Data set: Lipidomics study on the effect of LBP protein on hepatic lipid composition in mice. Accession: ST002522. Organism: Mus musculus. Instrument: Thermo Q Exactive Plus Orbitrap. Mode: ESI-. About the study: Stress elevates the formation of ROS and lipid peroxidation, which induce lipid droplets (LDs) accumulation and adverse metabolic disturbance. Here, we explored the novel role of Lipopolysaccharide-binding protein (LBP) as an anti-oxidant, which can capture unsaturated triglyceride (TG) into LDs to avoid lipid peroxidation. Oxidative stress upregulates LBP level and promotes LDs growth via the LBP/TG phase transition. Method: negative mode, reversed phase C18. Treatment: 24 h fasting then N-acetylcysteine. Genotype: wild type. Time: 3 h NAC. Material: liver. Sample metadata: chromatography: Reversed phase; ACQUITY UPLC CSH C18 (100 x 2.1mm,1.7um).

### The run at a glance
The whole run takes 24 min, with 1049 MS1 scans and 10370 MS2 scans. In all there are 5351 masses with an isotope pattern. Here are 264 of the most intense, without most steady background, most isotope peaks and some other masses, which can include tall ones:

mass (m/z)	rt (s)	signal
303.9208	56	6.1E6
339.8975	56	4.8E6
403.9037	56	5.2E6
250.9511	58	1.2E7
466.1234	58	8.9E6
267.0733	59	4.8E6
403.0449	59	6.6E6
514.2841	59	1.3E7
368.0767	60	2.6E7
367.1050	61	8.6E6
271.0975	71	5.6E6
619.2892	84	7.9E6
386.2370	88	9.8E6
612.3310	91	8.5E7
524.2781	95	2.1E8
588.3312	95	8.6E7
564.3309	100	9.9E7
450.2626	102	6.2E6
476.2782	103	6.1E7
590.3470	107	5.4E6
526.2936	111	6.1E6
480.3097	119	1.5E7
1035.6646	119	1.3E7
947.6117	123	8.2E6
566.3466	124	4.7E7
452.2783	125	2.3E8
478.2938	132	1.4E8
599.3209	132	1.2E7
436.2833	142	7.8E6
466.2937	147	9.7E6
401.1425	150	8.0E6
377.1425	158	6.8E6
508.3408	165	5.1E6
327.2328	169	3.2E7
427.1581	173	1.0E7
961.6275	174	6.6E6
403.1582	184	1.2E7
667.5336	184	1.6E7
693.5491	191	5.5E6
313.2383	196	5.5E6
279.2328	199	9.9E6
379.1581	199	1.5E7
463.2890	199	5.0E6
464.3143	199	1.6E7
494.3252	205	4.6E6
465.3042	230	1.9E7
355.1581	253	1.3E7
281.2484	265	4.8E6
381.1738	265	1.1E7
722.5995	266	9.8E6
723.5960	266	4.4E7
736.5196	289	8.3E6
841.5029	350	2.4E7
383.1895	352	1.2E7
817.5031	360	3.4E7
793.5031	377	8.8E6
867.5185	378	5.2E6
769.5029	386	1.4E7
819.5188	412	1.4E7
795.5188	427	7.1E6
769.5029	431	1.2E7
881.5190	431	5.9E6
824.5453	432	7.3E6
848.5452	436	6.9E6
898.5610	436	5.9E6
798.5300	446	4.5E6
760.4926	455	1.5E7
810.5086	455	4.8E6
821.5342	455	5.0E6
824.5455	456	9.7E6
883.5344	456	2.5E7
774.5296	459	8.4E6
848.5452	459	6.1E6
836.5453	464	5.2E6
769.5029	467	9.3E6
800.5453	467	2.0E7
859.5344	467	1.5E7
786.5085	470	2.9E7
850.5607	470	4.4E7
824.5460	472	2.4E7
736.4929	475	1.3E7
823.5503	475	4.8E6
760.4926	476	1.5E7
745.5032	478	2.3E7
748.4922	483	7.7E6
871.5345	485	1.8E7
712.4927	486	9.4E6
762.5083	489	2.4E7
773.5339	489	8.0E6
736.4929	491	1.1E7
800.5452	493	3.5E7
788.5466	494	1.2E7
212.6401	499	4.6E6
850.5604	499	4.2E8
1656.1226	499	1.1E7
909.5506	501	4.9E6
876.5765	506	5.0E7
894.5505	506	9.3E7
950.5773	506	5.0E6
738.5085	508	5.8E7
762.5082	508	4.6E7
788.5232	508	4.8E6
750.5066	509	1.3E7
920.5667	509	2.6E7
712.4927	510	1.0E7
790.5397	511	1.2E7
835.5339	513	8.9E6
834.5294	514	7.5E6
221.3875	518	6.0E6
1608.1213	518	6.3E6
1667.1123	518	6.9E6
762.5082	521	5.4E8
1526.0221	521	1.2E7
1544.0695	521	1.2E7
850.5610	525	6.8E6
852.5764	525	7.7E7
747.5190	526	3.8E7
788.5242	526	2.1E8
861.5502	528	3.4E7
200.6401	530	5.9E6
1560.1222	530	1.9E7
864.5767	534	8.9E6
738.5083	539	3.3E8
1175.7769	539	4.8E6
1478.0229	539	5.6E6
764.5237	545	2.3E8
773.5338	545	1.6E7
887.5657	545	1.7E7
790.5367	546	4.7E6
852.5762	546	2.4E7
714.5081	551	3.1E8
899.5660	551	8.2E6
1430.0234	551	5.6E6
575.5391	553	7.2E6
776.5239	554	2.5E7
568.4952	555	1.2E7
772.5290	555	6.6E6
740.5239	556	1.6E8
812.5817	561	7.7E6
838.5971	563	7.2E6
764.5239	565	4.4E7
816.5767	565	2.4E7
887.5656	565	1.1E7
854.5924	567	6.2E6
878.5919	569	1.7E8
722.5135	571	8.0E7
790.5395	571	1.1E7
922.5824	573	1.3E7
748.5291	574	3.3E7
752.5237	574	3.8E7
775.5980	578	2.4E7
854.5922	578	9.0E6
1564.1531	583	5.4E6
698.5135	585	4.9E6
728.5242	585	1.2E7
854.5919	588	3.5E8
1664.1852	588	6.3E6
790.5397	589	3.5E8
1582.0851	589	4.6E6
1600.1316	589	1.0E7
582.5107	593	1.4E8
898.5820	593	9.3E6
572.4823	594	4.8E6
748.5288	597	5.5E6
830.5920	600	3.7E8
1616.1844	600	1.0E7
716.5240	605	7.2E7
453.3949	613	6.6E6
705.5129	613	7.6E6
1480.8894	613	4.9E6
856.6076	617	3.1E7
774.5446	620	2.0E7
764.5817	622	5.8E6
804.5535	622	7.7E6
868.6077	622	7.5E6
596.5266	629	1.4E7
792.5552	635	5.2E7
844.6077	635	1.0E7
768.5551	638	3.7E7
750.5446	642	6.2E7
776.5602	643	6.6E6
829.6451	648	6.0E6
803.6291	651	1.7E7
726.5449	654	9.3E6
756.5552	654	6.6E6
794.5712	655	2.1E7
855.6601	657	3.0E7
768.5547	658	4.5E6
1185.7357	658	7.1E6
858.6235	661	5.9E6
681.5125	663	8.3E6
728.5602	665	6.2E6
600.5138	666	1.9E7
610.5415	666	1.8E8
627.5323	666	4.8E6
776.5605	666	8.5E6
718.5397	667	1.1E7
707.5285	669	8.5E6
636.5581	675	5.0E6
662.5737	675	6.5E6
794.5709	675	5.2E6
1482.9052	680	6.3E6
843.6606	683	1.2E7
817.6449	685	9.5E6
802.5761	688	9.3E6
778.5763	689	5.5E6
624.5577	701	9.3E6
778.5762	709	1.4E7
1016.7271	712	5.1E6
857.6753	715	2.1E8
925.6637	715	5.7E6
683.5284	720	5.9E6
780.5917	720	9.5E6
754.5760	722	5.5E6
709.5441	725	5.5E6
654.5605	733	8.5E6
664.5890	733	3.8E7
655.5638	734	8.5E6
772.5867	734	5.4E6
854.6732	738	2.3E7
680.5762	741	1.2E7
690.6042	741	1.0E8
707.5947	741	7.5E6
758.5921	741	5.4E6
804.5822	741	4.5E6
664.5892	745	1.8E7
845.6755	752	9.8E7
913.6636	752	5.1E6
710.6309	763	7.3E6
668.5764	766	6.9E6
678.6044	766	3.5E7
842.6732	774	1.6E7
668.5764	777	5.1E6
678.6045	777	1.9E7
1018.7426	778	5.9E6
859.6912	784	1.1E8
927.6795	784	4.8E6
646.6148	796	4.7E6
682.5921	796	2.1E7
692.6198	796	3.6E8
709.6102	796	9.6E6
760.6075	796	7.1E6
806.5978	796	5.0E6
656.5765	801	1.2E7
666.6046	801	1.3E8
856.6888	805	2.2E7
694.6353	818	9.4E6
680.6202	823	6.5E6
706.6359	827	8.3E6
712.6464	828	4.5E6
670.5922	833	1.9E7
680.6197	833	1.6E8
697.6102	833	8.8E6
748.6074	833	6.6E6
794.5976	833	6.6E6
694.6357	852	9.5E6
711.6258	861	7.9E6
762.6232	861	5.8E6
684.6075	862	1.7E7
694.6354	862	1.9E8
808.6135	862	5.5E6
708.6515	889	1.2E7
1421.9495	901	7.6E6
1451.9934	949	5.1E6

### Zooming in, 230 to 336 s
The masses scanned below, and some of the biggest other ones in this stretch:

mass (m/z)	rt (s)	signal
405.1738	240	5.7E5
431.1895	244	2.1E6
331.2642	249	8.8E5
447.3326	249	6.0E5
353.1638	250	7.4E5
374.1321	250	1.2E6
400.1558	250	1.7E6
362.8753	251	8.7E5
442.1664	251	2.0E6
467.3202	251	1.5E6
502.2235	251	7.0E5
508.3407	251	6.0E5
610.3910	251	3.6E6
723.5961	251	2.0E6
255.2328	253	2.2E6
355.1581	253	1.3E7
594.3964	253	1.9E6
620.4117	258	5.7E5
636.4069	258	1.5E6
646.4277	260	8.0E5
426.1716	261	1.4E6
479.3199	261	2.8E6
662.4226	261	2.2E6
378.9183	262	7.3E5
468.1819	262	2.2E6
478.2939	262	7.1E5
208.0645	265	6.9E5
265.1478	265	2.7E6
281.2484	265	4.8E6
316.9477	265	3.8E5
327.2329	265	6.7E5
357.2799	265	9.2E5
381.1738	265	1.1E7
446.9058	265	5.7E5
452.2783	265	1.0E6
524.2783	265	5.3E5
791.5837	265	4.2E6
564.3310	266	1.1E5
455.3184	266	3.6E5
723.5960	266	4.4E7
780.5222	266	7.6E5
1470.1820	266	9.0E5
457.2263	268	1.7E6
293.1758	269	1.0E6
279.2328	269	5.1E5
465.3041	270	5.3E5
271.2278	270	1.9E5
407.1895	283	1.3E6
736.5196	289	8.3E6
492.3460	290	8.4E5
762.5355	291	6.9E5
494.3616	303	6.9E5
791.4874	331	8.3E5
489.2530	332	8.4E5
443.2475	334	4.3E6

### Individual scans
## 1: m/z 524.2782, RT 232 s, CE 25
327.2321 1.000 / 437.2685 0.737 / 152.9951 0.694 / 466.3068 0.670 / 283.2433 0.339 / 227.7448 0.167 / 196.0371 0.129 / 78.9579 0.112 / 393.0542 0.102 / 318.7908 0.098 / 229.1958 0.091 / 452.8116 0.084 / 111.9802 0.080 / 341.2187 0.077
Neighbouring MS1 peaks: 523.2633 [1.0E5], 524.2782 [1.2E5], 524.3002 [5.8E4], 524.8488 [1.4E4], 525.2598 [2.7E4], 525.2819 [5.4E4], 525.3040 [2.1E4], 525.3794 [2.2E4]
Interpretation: LPE 22:6, C27H44NO7P, [M-H]-; lysophosphatidylethanolamine by its class-specific fragments.
Peak formulas, by exact mass: 152.9951 C3H6O5P- | 196.0371 C5H11NO5P- | 229.1958 C17H25- | 283.2433 C21H31- | 327.2321 C22H31O2- | 437.2685 C24H40NO4P-•

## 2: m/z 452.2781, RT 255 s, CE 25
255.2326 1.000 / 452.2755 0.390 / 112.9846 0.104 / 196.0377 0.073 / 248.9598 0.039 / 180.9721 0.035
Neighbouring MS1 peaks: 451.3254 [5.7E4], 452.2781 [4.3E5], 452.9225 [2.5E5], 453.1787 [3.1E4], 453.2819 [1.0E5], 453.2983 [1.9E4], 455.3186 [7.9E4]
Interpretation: [M-H]- of LPE 16:0, C21H44NO7P (rule-based lipid annotation).
Peak formulas, by exact mass: 196.0377 C5H11NO5P- | 255.2326 C16H31O2- | 452.2755 C21H43NO7P- (precursor)

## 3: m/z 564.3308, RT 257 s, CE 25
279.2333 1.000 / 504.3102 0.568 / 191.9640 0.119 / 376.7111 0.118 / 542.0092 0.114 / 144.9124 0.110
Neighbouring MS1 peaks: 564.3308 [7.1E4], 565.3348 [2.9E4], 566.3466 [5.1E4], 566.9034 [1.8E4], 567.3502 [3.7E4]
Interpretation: Level 3: LPC 18:2 | C26H50NO7P | [M+HCOO]-.
Peak formulas, by exact mass: 279.2333 C18H31O2- | 504.3102 C25H47NO7P- (loss of C2H4O2)

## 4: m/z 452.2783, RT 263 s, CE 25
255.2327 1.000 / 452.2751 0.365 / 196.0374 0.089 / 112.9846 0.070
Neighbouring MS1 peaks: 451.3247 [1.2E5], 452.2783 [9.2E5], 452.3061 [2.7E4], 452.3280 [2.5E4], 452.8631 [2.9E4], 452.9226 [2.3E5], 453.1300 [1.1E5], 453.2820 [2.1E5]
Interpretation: Lipid: LPE 16:0 (C21H44NO7P, [M-H]-).
Peak formulas, by exact mass: 196.0374 C5H11NO5P- | 255.2327 C16H31O2- | 452.2751 C21H43NO7P- (precursor)

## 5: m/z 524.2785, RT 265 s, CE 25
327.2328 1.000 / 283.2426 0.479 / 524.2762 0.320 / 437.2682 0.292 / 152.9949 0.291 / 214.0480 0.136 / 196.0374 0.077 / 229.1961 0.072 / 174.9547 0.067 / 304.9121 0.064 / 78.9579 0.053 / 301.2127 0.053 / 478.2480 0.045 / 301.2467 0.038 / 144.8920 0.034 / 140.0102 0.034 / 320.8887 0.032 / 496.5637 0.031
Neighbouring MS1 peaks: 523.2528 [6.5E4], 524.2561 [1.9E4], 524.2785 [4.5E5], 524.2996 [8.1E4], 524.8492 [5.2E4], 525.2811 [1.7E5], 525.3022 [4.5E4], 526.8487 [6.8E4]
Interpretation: Lipid: LPE 22:6 (C27H44NO7P, [M-H]-). The chain is known only by its carbons and double bonds.
Peak formulas, by exact mass: 152.9949 C3H6O5P- | 196.0374 C5H11NO5P- | 214.0480 C5H13NO6P- | 229.1961 C17H25- | 283.2426 C21H31- | 327.2328 C22H31O2- | 524.2762 C27H43NO7P- (precursor)

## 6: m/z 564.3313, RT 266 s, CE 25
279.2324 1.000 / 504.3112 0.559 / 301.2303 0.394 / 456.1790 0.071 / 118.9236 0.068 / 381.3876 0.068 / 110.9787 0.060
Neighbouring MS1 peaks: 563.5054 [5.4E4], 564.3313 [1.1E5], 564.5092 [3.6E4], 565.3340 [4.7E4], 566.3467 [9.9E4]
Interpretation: Fragments are those of a lysophosphatidylcholine. Mass fits LPC 18:2, C26H50NO7P, as [M+HCOO]-.
Peak formulas, by exact mass: 279.2324 C18H31O2-

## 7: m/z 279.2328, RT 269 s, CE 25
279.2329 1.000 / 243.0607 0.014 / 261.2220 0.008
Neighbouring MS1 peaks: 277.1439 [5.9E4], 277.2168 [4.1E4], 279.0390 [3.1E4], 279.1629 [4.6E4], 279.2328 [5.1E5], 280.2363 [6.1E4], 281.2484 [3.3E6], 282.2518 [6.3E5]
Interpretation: The ion is C18H31O2-. May be an in-source fragment.

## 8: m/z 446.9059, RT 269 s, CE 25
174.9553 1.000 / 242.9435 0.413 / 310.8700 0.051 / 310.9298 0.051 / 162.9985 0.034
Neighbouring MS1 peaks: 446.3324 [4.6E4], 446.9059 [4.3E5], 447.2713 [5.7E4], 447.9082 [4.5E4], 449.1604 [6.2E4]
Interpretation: Reads as inorganic or metal-containing ion. (p = 0.80)

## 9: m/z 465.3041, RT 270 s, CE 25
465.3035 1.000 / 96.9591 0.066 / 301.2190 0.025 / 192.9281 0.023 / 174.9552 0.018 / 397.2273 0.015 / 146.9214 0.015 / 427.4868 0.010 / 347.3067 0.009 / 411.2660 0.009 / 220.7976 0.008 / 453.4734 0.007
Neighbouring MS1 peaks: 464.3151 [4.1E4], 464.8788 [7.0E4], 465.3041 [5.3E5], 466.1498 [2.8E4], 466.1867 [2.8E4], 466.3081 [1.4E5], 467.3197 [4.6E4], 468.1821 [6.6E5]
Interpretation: [M-H]- of C27H46O4S; a weak lead is cholesterol sulfate, CC(C)CCCC(C)C1CCC2C3CC=C4CC(OS(=O)(=O)O)CCC4(C)C3CCC12C or something close to it.

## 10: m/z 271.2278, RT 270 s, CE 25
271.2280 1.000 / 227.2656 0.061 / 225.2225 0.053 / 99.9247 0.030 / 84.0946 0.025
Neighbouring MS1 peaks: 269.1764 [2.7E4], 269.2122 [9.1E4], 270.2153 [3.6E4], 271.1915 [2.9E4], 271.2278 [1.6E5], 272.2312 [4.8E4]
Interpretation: Tentative composition C16H31O3-.

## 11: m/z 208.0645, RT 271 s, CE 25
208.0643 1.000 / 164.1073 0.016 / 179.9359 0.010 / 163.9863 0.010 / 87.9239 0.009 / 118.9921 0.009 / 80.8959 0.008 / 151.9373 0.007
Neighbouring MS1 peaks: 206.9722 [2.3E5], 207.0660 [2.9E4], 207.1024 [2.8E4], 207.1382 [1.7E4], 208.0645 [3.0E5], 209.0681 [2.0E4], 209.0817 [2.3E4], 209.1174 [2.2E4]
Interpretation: Tentative composition C7H14NO4S-. This scan alone may not settle the call.

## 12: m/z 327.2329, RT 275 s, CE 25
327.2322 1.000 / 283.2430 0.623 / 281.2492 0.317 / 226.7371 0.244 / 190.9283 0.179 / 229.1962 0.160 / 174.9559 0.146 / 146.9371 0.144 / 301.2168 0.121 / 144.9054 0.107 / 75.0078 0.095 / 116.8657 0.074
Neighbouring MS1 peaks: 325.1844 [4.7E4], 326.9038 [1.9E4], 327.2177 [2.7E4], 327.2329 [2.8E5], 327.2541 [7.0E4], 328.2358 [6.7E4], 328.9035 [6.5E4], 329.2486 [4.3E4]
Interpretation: Likely the lipid FA 22:6 (C22H32O2, [M-H]-).

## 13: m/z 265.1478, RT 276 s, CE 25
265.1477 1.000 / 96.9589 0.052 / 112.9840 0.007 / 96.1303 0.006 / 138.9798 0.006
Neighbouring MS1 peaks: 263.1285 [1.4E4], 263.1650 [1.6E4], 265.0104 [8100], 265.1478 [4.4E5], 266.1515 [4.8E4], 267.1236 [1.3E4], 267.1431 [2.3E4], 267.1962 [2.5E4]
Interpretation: Tentative composition C12H25O4S-.

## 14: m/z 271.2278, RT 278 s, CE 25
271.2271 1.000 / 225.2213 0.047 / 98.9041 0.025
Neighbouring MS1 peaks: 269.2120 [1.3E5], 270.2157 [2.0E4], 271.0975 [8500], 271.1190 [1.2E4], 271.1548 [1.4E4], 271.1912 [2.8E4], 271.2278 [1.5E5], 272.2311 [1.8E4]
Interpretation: Tentative composition C16H31O3-. This scan alone may not settle the call. (p = 0.86).
Peak formulas, by exact mass: 225.2213 C15H29O- (loss of CH2O2) | 271.2271 C16H31O3- (precursor)

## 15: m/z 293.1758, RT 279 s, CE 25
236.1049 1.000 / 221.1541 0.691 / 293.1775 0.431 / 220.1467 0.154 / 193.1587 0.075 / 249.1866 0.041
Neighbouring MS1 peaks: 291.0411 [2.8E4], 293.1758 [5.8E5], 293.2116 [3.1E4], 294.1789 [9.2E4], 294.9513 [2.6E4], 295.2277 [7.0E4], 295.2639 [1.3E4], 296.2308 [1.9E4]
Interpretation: The ion is C17H25O4-. (p = 1.00).
Peak formulas, by exact mass: 193.1587 C13H21O- | 220.1467 C14H20O2-• | 221.1541 C14H21O2- (loss of C3H4O2) | 236.1049 C13H16O4-• | 249.1866 C16H25O2- (loss of CO2) | 293.1775 C17H25O4- (precursor)

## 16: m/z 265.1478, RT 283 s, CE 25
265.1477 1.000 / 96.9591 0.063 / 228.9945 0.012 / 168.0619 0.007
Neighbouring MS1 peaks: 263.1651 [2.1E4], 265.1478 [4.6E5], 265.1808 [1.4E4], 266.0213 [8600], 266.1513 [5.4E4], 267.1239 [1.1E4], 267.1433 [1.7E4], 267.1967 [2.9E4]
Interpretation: Tentative composition C12H25O4S-. (p = 0.51).
Peak formulas, by exact mass: 96.9591 HO4S- | 168.0619 C9H12OS-• | 265.1477 C12H25O4S- (precursor)

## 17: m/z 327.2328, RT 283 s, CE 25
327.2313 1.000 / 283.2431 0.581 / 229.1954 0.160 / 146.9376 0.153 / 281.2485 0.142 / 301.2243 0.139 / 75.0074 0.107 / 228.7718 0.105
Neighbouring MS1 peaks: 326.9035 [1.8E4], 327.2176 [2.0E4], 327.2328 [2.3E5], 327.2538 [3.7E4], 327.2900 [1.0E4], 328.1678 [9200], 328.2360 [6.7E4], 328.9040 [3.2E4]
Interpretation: Likely the lipid FA 22:6 (C22H32O2, [M-H]-). (p = 0.73).
Peak formulas, by exact mass: 229.1954 C17H25- (loss of C5H6O2) | 283.2431 C21H31- (loss of CO2) | 327.2313 C22H31O2- (precursor)

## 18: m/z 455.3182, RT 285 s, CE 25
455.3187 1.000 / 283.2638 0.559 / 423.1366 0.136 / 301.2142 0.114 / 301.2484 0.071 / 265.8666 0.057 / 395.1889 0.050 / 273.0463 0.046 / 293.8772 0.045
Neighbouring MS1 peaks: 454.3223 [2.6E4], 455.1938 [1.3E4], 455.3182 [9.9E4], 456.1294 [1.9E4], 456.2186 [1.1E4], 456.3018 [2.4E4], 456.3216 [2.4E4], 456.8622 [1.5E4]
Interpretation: Formula candidates: C29H43O4- 0.10. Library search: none.

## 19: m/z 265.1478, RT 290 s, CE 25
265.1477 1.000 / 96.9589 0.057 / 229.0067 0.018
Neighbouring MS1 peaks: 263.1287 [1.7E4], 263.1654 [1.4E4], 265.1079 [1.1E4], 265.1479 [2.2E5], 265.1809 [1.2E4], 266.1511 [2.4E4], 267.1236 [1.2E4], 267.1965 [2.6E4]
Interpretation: The ion is C12H25O4S-. This scan alone may not settle the call.

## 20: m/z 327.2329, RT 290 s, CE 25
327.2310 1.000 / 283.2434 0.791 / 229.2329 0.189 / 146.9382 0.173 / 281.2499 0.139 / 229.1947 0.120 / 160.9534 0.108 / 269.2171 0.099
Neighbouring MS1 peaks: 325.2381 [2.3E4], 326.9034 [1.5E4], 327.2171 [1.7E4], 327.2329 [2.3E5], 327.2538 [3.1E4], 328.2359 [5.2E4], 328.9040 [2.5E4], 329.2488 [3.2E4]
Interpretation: The ion is C22H31O2-. May be an in-source fragment.

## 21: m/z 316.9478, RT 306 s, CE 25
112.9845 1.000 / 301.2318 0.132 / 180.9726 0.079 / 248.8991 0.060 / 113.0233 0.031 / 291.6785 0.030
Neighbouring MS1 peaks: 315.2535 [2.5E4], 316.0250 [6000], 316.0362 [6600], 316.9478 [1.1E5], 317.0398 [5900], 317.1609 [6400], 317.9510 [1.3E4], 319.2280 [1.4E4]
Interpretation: Reads as inorganic or metal-containing ion. (p = 0.80)

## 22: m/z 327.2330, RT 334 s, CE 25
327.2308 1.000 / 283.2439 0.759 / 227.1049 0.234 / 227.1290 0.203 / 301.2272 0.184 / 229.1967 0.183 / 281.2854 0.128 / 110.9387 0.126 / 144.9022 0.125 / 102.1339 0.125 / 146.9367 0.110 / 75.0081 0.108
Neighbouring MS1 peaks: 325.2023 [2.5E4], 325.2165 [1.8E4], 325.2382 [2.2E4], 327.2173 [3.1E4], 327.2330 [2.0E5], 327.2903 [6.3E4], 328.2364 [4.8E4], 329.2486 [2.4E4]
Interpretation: Tentative composition C22H31O2-. May be an in-source fragment.

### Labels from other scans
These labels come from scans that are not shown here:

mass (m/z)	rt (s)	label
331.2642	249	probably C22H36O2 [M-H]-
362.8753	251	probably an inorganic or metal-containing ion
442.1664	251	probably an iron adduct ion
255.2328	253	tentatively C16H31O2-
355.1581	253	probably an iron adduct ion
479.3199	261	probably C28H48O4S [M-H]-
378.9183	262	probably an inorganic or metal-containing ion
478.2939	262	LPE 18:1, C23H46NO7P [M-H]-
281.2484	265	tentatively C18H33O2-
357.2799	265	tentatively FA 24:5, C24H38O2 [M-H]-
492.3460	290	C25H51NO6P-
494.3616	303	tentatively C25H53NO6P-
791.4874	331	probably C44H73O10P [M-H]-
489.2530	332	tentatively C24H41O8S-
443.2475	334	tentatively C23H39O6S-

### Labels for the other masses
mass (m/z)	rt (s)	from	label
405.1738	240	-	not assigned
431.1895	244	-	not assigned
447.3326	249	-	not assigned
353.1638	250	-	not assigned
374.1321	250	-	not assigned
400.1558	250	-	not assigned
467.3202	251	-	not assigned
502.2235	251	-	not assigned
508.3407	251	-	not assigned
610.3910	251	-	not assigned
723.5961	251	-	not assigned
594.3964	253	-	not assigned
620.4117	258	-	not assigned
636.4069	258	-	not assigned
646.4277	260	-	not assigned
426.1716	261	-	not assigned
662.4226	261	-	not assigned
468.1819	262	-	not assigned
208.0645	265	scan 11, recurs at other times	tentatively C7H14NO4S- (perhaps background, or a peak's tail)
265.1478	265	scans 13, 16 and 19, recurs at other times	tentatively C12H25O4S- (perhaps background, or a peak's tail)
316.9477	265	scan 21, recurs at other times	probably an inorganic or metal-containing ion (perhaps background, or a peak's tail)
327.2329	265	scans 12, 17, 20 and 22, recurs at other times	likely FA 22:6, C22H32O2 [M-H]- (perhaps background, or a peak's tail)
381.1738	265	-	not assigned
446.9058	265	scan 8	probably an inorganic or metal-containing ion
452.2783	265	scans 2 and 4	LPE 16:0, C21H44NO7P [M-H]-
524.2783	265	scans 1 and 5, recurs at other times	LPE 22:6, C27H44NO7P [M-H]- (perhaps background, or a peak's tail)
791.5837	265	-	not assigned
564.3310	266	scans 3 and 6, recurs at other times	LPC 18:2, C26H50NO7P [M+HCOO]- (perhaps background, or a peak's tail)
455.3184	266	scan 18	not assigned
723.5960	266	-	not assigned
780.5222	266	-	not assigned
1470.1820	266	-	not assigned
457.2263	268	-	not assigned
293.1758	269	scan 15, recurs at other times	C17H25O4- (perhaps background, or a peak's tail)
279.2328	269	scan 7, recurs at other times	probably C18H31O2- (perhaps background, or a peak's tail)
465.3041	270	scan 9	tentatively cholesterol sulfate or an isomer, C27H46O4S [M-H]-
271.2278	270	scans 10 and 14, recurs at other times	tentatively C16H31O3- (perhaps background, or a peak's tail)
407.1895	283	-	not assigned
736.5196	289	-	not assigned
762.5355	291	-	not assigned